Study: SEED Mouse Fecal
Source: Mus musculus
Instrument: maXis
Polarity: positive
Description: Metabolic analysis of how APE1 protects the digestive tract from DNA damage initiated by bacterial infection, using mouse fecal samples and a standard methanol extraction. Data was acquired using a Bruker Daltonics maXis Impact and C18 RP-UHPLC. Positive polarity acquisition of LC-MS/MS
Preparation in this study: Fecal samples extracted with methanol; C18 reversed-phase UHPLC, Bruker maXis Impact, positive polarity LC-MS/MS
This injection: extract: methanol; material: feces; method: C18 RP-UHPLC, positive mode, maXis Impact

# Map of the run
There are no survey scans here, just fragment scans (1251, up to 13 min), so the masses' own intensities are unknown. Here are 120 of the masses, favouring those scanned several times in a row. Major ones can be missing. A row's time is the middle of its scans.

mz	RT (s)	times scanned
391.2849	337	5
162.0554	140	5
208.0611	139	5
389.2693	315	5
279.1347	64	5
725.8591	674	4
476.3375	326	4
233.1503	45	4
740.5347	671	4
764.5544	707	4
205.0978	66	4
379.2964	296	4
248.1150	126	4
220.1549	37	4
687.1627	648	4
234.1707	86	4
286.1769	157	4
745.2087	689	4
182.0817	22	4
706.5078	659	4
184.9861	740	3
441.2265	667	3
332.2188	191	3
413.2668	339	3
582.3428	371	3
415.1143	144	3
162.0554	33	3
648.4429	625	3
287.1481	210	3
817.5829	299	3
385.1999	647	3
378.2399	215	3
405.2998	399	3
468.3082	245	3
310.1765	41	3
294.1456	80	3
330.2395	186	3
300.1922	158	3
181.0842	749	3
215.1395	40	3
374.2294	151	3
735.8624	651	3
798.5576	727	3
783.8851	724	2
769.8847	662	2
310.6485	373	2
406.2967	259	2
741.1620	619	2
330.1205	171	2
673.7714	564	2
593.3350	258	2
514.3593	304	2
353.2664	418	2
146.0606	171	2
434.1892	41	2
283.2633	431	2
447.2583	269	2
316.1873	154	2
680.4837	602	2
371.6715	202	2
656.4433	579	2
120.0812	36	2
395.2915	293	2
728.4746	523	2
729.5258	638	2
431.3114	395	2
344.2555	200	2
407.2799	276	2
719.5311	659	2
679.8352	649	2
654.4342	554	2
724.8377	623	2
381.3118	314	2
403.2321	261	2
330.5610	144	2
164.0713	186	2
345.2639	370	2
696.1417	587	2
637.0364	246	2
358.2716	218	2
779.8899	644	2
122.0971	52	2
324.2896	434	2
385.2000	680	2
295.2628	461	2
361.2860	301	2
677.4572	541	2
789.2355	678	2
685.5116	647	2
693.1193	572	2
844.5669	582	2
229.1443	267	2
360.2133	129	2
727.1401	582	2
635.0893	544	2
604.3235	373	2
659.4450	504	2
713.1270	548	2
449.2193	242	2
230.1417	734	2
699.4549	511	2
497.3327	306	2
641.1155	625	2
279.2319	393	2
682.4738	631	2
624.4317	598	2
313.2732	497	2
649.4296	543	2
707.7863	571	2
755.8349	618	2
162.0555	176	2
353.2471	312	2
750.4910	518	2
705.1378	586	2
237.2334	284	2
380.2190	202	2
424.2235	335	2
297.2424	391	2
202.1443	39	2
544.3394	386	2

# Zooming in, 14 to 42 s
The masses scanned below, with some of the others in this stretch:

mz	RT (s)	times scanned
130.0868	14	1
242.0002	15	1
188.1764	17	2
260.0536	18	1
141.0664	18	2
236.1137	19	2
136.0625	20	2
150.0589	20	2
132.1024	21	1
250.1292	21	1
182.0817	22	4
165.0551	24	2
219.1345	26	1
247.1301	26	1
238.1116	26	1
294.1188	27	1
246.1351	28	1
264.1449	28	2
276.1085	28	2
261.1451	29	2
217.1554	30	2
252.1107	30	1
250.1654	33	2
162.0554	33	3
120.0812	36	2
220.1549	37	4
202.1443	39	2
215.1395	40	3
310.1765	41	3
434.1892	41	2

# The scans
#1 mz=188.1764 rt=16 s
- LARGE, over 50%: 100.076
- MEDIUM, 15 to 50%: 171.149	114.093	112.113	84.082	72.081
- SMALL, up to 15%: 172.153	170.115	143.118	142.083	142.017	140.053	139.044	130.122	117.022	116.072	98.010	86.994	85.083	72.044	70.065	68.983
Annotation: Level 3: C9H21N3O | [M+H]+ | N1-Acetylspermidine or isomer | C(N)CCCNCCCNC(C)=O. Compound class: Organic acids and derivatives / Carboximidic acids and derivatives.
Fragment ions: 171.149: C9H19N2O+ (loss of NH3); 143.118: C7H15N2O+ (loss of C2H7N); 114.093: C6H12NO+ (loss of C3H10N2); 112.113: C7H14N+ (loss of C2H8N2O); 100.076: C5H10NO+ (loss of C4H12N2); 84.082: C5H10N+; 72.081: C4H10N+; 72.044: C3H6NO+; 70.065: C4H8N+

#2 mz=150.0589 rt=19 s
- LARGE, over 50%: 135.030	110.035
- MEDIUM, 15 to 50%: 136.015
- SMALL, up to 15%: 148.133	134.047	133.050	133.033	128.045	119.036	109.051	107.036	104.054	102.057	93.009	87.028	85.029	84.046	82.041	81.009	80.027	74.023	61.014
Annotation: Ion formula C5H12NO2S+; adduct and structure open. Some main peaks are unassigned, so the spectrum may be mixed.

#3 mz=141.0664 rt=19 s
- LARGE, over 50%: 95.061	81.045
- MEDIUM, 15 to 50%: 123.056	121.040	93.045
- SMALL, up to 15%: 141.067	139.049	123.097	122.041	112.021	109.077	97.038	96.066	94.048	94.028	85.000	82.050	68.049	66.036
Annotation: [M+H]+ of C6H8N2O2; best candidate, uncertain: imidazole propionate, O=C(O)CCc1c[nH]cn1. (p = 0.68). Class: Azoles.
Fragment ions: 141.067: C6H9N2O2+ precursor; 123.056: C6H7N2O+ (loss of H2O); 95.061: C5H7N2+ (loss of CH2O2); 93.045: C5H5N2+ (loss of CH4O2); 81.045: C4H5N2+ (loss of C2H4O2)
Structure candidates for C6H8N2O2 [M+H]+, most likely first: imidazole propionate, O=C(O)CCc1c[nH]cn1: 68%; other: 32%

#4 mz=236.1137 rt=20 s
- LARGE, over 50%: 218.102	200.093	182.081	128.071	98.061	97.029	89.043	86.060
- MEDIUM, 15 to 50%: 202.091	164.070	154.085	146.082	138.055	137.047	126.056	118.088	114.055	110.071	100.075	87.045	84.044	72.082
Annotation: Likely formula C9H17NO6 ([M+H]+, ion C9H18NO6+). (p = 0.90). Class: Organooxygen compounds.
Fragment ions: 218.102: C9H16NO5+ (loss of H2O); 200.093: C9H14NO4+ (loss of 2 H2O); 182.081: C9H12NO3+ (loss of 3 H2O); 164.070: C9H10NO2+; 146.082: C6H12NO3+ (loss of C3H6O3); 138.055: C7H8NO2+; 137.047: C7H7NO2+•; 128.071: C6H10NO2+; 126.056: C6H8NO2+; 114.055: C5H8NO2+; 100.075: C5H10NO+; 98.061: C5H8NO+; 97.029: C5H5O2+; 87.045: C4H7O2+; 86.060: C4H8NO+; 84.044: C4H6NO+; 72.082: C4H10N+

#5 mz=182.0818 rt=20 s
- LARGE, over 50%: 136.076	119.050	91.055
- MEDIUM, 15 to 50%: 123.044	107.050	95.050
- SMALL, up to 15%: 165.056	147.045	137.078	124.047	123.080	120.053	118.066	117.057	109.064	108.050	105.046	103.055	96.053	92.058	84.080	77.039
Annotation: Tyrosine, C9H11NO3, [M+H]+, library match (level 2). SMILES NC(Cc1ccc(O)cc1)C(=O)O. Class: Organic acids and derivatives > Carboxylic acids and derivatives.
Fragment ions: 165.056: C9H9O3+ (loss of NH3); 147.045: C9H7O2+ (loss of H2O + NH3); 136.076: C8H10NO+ tyrosine immonium; 123.044: C7H7O2+ (loss of C2H5NO); 119.050: C8H7O+ (loss of CH5NO2); 118.066: C8H8N+ (loss of CH2O2 + H2O); 107.050: C7H7O+ hydroxybenzyl; 103.055: C8H7+ (loss of CH5NO3); 95.050: C6H7O+ (loss of C3H5NO2); 91.055: C7H7+ benzyl/tropylium; 77.039: C6H5+ phenyl

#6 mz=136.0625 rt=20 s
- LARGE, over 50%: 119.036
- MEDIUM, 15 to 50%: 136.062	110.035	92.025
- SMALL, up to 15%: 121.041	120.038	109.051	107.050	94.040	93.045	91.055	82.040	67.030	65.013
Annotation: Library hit: Adenine; C5H5N5; [M+H]+; Nc1ncnc2[nH]cnc12. Class: Organoheterocyclic compounds / Imidazopyrimidines.
Fragment ions: 136.062: C5H6N5+ precursor; 119.036: C5H3N4+ (loss of NH3); 109.051: C4H5N4+ (loss of HCN); 94.040: C4H4N3+ (loss of CH2N2); 92.025: C4H2N3+ (loss of CH4N2); 82.040: C3H4N3+ (loss of C2H2N2); 67.030: C3H3N2+ (loss of C2H3N3)

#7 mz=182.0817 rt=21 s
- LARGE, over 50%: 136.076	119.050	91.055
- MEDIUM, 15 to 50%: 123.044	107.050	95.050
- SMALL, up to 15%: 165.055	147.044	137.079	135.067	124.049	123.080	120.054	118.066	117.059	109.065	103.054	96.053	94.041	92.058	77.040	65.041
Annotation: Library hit: Tyrosine; C9H11NO3; [M+H]+; NC(Cc1ccc(O)cc1)C(=O)O. Compound class: Organic acids and derivatives > Carboxylic acids and derivatives.
Fragment ions: 165.055: C9H9O3+ (loss of NH3); 147.044: C9H7O2+ (loss of H2O + NH3); 136.076: C8H10NO+ tyrosine immonium; 123.044: C7H7O2+ (loss of C2H5NO); 119.050: C8H7O+ (loss of CH5NO2); 118.066: C8H8N+ (loss of CH2O2 + H2O); 109.065: C7H9O+ (loss of C2H3NO2); 107.050: C7H7O+ hydroxybenzyl; 103.054: C8H7+ (loss of CH5NO3); 95.050: C6H7O+ (loss of C3H5NO2); 91.055: C7H7+ benzyl/tropylium; 77.040: C6H5+ phenyl

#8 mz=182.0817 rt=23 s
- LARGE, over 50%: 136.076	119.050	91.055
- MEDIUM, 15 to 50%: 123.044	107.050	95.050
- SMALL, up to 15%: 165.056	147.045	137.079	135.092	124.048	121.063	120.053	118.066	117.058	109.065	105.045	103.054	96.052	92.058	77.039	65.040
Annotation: C9H11NO3, seen as [M+H]+. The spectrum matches Tyrosine, NC(Cc1ccc(O)cc1)C(=O)O (MSI level 2). Belongs to Carboxylic acids and derivatives.
Fragment ions: 165.056: C9H9O3+ (loss of NH3); 147.045: C9H7O2+ (loss of H2O + NH3); 136.076: C8H10NO+ tyrosine immonium; 123.044: C7H7O2+ (loss of C2H5NO); 119.050: C8H7O+ (loss of CH5NO2); 118.066: C8H8N+ (loss of CH2O2 + H2O); 109.065: C7H9O+ (loss of C2H3NO2); 107.050: C7H7O+ hydroxybenzyl; 103.054: C8H7+ (loss of CH5NO3); 95.050: C6H7O+ (loss of C3H5NO2); 91.055: C7H7+ benzyl/tropylium; 77.039: C6H5+ phenyl; 65.040: C5H5+

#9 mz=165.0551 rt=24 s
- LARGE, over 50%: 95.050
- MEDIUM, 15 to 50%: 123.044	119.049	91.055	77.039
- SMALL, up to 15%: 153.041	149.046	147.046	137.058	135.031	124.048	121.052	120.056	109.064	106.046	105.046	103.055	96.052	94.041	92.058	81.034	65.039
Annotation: Appears at about the same time as scan 5, and the two masses fit one molecule, C9H11NO3, as [M+H]+ there and [M+H-NH3]+ here. That would make the ion C9H9O3+.
Fragment ions: 123.044: C7H7O2+ (loss of C2H2O); 119.049: C8H7O+ (loss of CH2O2); 103.055: C8H7+ (loss of CH2O3); 95.050: C6H7O+ (loss of C3H2O2); 91.055: C7H7+ (loss of C2H2O3); 77.039: C6H5+ (loss of C3H4O3)

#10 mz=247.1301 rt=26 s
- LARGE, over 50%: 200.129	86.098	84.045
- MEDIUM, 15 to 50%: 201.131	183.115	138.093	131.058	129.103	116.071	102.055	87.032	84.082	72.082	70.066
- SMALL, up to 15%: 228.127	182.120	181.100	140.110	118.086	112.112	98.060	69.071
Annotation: Likely formula C10H18N2O5 ([M+H]+, ion C10H19N2O5+). (p = 0.76).
Fragment ions: 183.115: C9H15N2O2+ (loss of CH2O2 + H2O); 138.093: C8H12NO+; 129.103: C6H13N2O+; 118.086: C5H12NO2+; 116.071: C5H10NO2+; 112.112: C7H14N+; 102.055: C4H8NO2+; 98.060: C5H8NO+; 86.098: C5H12N+; 84.082: C5H10N+; 84.045: C4H6NO+; 72.082: C4H10N+; 70.066: C4H8N+; 69.071: C5H9+
Structure candidates for C10H18N2O5 [M+H]+, most likely first: gamma-glutamylvaline, CC(C)C(NC(=O)CCC(N)C(=O)O)C(=O)O: 13%; 2-amino-5-[[(1S)-1-carboxybutyl]amino]-5-oxopentanoic acid, CCCC(NC(=O)CCC(N)C(=O)O)C(=O)O: 7%; H-glu-val-oh, CC(C)C(NC(=O)C(N)CCC(=O)O)C(=O)O: 6%; other: 74%

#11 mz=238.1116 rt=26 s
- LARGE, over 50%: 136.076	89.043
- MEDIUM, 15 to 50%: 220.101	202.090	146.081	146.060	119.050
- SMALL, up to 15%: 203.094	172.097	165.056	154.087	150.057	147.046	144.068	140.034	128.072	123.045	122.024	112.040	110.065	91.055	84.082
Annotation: Precursor loses H2O to 220.101, 2 H2O to 202.090. Ranked ion formulas (unconfirmed): C9H20NO4S+, score 0.74. The first would be C9H19NO4S as [M+H]+. Under C9H20NO4S+: assigned ions: 220.101 C9H18NO3S+, 202.090 C9H16NO2S+, 172.097 C8H14NO3+, 154.087 C8H12NO2+, 146.081 C6H12NO3+, 136.076 C8H10NO+, 128.072 C6H10NO2+, 123.045 C7H7O2+, 119.050 C8H7O+, 112.040 C5H6NO2+, 91.055 C7H7+, 89.043 C4H9S+, 84.082 C5H10N+.

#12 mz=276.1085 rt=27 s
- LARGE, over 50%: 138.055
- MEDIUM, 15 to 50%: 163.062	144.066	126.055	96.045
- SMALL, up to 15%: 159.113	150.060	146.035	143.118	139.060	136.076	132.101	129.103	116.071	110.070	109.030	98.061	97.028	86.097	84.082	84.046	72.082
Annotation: [M+H-H2O]+ of C11H19NO8; best candidate, uncertain: N-Acetylmuramic Acid, CC(=O)NC1C(O)OC(CO)C(O)C1OC(C)C(=O)O. (p = 0.66). Class: Organooxygen compounds.
Fragment ions: 163.062: C6H11O5+; 144.066: C6H10NO3+; 138.055: C7H8NO2+; 132.101: C6H14NO2+; 126.055: C6H8NO2+; 116.071: C5H10NO2+; 109.030: C6H5O2+; 98.061: C5H8NO+; 97.028: C5H5O2+; 96.045: C5H6NO+; 86.097: C5H12N+; 84.082: C5H10N+; 72.082: C4H10N+
Structure candidates, most likely first: N-Acetylmuramic Acid, CC(=O)NC1C(O)OC(CO)C(O)C1OC(C)C(=O)O as [M+H-H2O]+: 66%; CC(O)=NC1C2OCC(O2)C(O)C1OC(C)C(=O)O as [M+H]+: 17%; other: 17%

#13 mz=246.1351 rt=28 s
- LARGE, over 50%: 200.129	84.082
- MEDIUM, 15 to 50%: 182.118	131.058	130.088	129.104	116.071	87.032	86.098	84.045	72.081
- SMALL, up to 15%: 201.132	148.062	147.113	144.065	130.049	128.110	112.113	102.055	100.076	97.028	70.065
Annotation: Likely formula C11H19NO5 ([M+H]+, ion C11H20NO5+). (p = 0.80). Class: Carboxylic acids and derivatives.
Fragment ions: 200.129: C10H18NO3+ (loss of CH2O2); 182.118: C10H16NO2+ (loss of CH2O2 + H2O); 148.062: C5H10NO4+ (loss of C6H10O); 144.065: C6H10NO3+; 130.088: C6H12NO2+; 116.071: C5H10NO2+; 112.113: C7H14N+; 102.055: C4H8NO2+; 100.076: C5H10NO+; 97.028: C5H5O2+; 86.098: C5H12N+; 84.082: C5H10N+; 84.045: C4H6NO+; 72.081: C4H10N+; 70.065: C4H8N+

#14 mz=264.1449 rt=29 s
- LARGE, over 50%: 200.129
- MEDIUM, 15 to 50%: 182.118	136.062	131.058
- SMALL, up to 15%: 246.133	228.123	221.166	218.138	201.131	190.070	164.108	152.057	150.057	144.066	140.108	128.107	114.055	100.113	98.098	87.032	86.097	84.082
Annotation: Likely formula C11H21NO6 ([M+H]+, ion C11H22NO6+). (p = 0.96). Class: Carboxylic acids and derivatives.
Fragment ions: 246.133: C11H20NO5+ (loss of H2O); 228.123: C11H18NO4+ (loss of 2 H2O); 218.138: C10H20NO4+ (loss of CH2O2); 200.129: C10H18NO3+ (loss of CH2O2 + H2O); 182.118: C10H16NO2+; 128.107: C7H14NO+; 114.055: C5H8NO2+; 98.098: C6H12N+; 86.097: C5H12N+
Structure candidates for C11H21NO6 [M+H]+, most likely first: CC(C)CC(NCC(=O)C(O)C(O)CO)C(=O)O: 19%; CC(C)CC(NCC1(O)OCC(O)C1O)C(=O)O (in silico): 16%; other: 65%

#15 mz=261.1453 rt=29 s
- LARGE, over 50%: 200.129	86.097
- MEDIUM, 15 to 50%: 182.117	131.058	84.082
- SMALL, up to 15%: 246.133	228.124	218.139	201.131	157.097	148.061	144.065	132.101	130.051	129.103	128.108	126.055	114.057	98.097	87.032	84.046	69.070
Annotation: Tentative composition C11H21N2O5+. (p = 0.86).
Fragment ions: 218.139: C10H20NO4+ (loss of HNCO); 200.129: C10H18NO3+ (loss of CH3NO2); 182.117: C10H16NO2+ (loss of CH5NO3); 148.061: C5H10NO4+; 144.065: C6H10NO3+; 132.101: C6H14NO2+; 130.051: C5H8NO3+; 129.103: C6H13N2O+; 128.108: C7H14NO+; 126.055: C6H8NO2+; 98.097: C6H12N+; 86.097: C5H12N+; 84.082: C5H10N+; 84.046: C4H6NO+; 69.070: C5H9+

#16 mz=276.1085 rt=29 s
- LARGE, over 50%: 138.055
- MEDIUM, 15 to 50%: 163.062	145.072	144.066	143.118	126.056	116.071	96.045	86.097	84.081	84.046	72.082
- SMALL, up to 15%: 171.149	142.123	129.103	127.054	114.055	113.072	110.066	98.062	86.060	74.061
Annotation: Likely N-Acetylmuramic Acid, CC(=O)NC1C(O)OC(CO)C(O)C1OC(C)C(=O)O (C11H19NO8, [M+H-H2O]+). (p = 0.81). Class: Organooxygen compounds.
Fragment ions: 163.062: C9H9NO2+•; 144.066: C6H10NO3+; 142.123: C8H16NO+; 138.055: C7H8NO2+; 127.054: C10H7+; 126.056: C6H8NO2+; 116.071: C5H10NO2+; 114.055: C5H8NO2+; 96.045: C5H6NO+; 86.097: C5H12N+; 86.060: C4H8NO+; 84.081: C5H10N+; 84.046: C4H6NO+; 74.061: C3H8NO+; 72.082: C4H10N+
Structure candidates for C11H19NO8 [M+H-H2O]+, most likely first: N-Acetylmuramic Acid, CC(=O)NC1C(O)OC(CO)C(O)C1OC(C)C(=O)O: 81%; other: 19%

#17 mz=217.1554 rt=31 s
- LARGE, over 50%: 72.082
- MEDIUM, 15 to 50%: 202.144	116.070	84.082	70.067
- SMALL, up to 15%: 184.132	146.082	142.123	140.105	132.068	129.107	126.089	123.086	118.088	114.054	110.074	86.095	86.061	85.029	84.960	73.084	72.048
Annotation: Likely formula C10H20N2O3 ([M+H]+, ion C10H21N2O3+). (p = 0.90). Class: Carboxylic acids and derivatives.
Fragment ions: 146.082: C6H12NO3+ (loss of C4H9N); 142.123: C8H16NO+ (loss of C2H5NO2); 116.070: C5H10NO2+; 114.054: C5H8NO2+; 86.061: C4H8NO+; 85.029: C4H5O2+; 72.082: C4H10N+
Structure candidates for C10H20N2O3 [M+H]+, most likely first: Valylvaline, CC(C)C(N)C(=O)NC(C(=O)O)C(C)C: 16%; other: 84%

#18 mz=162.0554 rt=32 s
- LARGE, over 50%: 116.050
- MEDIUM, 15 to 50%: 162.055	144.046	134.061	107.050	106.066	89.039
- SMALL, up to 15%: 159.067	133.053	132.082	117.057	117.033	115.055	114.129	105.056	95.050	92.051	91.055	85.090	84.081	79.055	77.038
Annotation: Ion formula C9H8NO2+; adduct and structure open. (p = 1.00). Class: Quinolines and derivatives.
Fragment ions: 162.055: C9H8NO2+ precursor; 134.061: C8H8NO+ (loss of CO); 117.057: C8H7N+•; 116.050: C8H6N+ (loss of CH2O2); 107.050: C7H7O+ (loss of C2HNO); 106.066: C7H8N+ (loss of C2O2); 91.055: C7H7+ (loss of C2HNO2); 89.039: C7H5+ (loss of C2H3NO2); 79.055: C6H7+ (loss of C3HNO2); 77.038: C6H5+ (loss of C3H3NO2)

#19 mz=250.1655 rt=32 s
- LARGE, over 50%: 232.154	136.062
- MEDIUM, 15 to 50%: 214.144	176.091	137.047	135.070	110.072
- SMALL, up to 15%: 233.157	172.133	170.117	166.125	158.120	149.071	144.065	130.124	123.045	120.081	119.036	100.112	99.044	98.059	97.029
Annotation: Tentative composition C11H24NO5+. (p = 0.50).
Fragment ions: 232.154: C11H22NO4+ (loss of H2O); 214.144: C11H20NO3+ (loss of 2 H2O); 176.091: C7H14NO4+ (loss of C4H10O); 172.133: C9H18NO2+ (loss of C2H6O3); 136.062: C4H10NO4+; 130.124: C7H16NO+; 123.045: C7H7O2+; 120.081: C8H10N+; 100.112: C6H14N+; 99.044: C5H7O2+; 98.059: C5H8NO+; 97.029: C5H5O2+
Structure candidates for C11H23NO5 [M+H]+, most likely first: 3,4,5,6-tetrahydroxy-2-(pentylamino)hexanal, CCCCCNC(C=O)C(O)C(O)C(O)CO: 40%; other: 60%

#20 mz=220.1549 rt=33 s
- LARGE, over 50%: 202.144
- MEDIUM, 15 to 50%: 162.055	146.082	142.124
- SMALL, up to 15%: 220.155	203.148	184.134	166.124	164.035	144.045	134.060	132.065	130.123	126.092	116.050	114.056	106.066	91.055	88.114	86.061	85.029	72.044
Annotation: Likely formula C10H21NO4 ([M+H]+, ion C10H22NO4+). (p = 0.94).
Fragment ions: 220.155: C10H22NO4+ precursor; 202.144: C10H20NO3+ (loss of H2O); 184.134: C10H18NO2+ (loss of 2 H2O); 146.082: C6H12NO3+ (loss of C4H10O); 142.124: C8H16NO+ (loss of C2H6O3); 114.056: C5H8NO2+; 86.061: C4H8NO+; 85.029: C4H5O2+; 72.044: C3H6NO+
Structure candidates for C10H21NO4 [M+H]+, most likely first: Miglustat, CCCCN1CC(O)C(O)C(O)C1CO: 49%; CCCCCN1CC(O)C(O)C(O)C1O (in silico): 4%; other: 47%

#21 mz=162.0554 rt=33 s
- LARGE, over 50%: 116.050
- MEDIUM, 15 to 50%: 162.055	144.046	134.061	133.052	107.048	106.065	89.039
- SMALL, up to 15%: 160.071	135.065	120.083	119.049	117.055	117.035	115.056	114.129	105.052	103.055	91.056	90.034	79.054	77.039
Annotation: Ion formula C9H8NO2+; adduct and structure open. (p = 1.00). Class: Quinolines and derivatives.
Fragment ions: 162.055: C9H8NO2+ precursor; 134.061: C8H8NO+ (loss of CO); 133.052: C8H7NO+•; 116.050: C8H6N+ (loss of CH2O2); 107.048: C7H7O+ (loss of C2HNO); 106.065: C7H8N+ (loss of C2O2); 103.055: C8H7+ (loss of CHNO2); 91.056: C7H7+ (loss of C2HNO2); 89.039: C7H5+ (loss of C2H3NO2); 79.054: C6H7+ (loss of C3HNO2); 77.039: C6H5+ (loss of C3H3NO2)

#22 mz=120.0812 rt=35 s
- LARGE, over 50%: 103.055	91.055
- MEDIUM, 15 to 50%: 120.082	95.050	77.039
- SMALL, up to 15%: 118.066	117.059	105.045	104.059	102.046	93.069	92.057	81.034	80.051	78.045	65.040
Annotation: Ion formula C8H10N+; adduct and structure open. (p = 1.00).
Fragment ions: 120.082: C8H10N+ precursor; 103.055: C8H7+ (loss of NH3); 91.055: C7H7+ (loss of CH3N); 77.039: C6H5+ (loss of C2H5N)

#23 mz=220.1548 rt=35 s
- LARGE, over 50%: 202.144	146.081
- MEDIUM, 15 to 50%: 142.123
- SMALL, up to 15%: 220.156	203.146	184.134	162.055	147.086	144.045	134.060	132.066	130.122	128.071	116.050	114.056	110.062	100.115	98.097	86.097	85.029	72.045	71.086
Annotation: [M+H]+ of C10H21NO4; best candidate, uncertain: Miglustat, CCCCN1CC(O)C(O)C(O)C1CO. (p = 0.51).
Fragment ions: 220.156: C10H22NO4+ precursor; 202.144: C10H20NO3+ (loss of H2O); 184.134: C10H18NO2+ (loss of 2 H2O); 146.081: C6H12NO3+ (loss of C4H10O); 142.123: C8H16NO+ (loss of C2H6O3); 132.066: C5H10NO3+ (loss of C5H12O); 130.122: C7H16NO+ (loss of C3H6O3); 114.056: C5H8NO2+
Structure candidates for C10H21NO4 [M+H]+, most likely first: Miglustat, CCCCN1CC(O)C(O)C(O)C1CO: 51%; CCCCCN1CC(O)C(O)C(O)C1O (in silico): 4%; other: 45%

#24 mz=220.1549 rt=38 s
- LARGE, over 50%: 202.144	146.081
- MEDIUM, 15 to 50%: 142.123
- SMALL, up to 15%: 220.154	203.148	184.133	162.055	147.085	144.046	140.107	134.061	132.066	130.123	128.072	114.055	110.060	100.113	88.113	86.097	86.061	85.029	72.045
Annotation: Ion formula C10H22NO4+; adduct and structure open. (p = 1.00).
Fragment ions: 220.154: C10H22NO4+ precursor; 202.144: C10H20NO3+ (loss of H2O); 184.133: C10H18NO2+ (loss of 2 H2O); 146.081: C6H12NO3+ (loss of C4H10O); 142.123: C8H16NO+ (loss of C2H6O3); 132.066: C5H10NO3+ (loss of C5H12O); 130.123: C7H16NO+ (loss of C3H6O3); 114.055: C5H8NO2+

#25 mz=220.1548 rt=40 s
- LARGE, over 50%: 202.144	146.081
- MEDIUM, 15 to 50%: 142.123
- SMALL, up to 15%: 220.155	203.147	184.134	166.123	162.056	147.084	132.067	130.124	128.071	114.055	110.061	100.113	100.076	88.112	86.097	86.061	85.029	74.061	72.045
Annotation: Ion formula C10H22NO4+; adduct and structure open. (p = 1.00).
Fragment ions: 220.155: C10H22NO4+ precursor; 202.144: C10H20NO3+ (loss of H2O); 184.134: C10H18NO2+ (loss of 2 H2O); 146.081: C6H12NO3+ (loss of C4H10O); 142.123: C8H16NO+ (loss of C2H6O3); 132.067: C5H10NO3+ (loss of C5H12O); 130.124: C7H16NO+ (loss of C3H6O3); 114.055: C5H8NO2+; 86.097: C5H12N+; 86.061: C4H8NO+

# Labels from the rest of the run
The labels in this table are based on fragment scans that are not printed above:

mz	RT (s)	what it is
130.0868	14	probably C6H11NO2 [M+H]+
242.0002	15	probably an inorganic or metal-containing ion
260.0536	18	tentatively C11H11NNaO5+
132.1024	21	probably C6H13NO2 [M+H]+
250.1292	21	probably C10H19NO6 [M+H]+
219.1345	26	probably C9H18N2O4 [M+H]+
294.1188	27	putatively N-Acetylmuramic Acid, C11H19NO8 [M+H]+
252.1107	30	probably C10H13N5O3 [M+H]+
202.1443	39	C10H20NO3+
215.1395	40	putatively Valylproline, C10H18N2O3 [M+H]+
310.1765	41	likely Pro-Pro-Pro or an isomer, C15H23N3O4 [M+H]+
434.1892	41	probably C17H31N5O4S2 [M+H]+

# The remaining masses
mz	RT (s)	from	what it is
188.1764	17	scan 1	tentatively N1-Acetylspermidine or an isomer, C9H21N3O [M+H]+
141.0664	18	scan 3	tentatively imidazole propionate, C6H8N2O2 [M+H]+
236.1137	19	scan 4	probably C9H17NO6 [M+H]+
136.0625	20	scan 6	putatively Adenine, C5H5N5 [M+H]+
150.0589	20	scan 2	probably C5H12NO2S+ (the spectrum may be mixed)
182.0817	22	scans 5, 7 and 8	putatively Tyrosine, C9H11NO3 [M+H]+
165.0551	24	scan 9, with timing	probably [M+H-NH3]+ of the molecule that gives 182.0817 (putatively Tyrosine)
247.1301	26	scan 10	probably C10H18N2O5 [M+H]+
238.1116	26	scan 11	unlabelled
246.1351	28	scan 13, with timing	probably [M+H-H2O]+ of the molecule that gives 264.1449 (C11H21NO6)
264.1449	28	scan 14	probably C11H21NO6 [M+H]+
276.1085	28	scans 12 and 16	likely N-Acetylmuramic Acid, C11H19NO8 [M+H-H2O]+
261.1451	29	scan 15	tentatively C11H21N2O5+
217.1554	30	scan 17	probably C10H20N2O3 [M+H]+
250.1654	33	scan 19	tentatively C11H24NO5+
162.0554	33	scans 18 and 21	C9H8NO2+
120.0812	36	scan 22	C8H10N+
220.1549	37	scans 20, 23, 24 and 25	tentatively Miglustat, C10H21NO4 [M+H]+

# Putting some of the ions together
- At 22 s, 2 masses probably come from one molecule, putatively Tyrosine (C9H11NO3): 182.0817 [M+H]+ and 165.0551 [M+H-NH3]+.
- At 28 s, 2 masses probably come from one molecule, C11H21NO6: 264.1449 [M+H]+ and 246.1351 [M+H-H2O]+.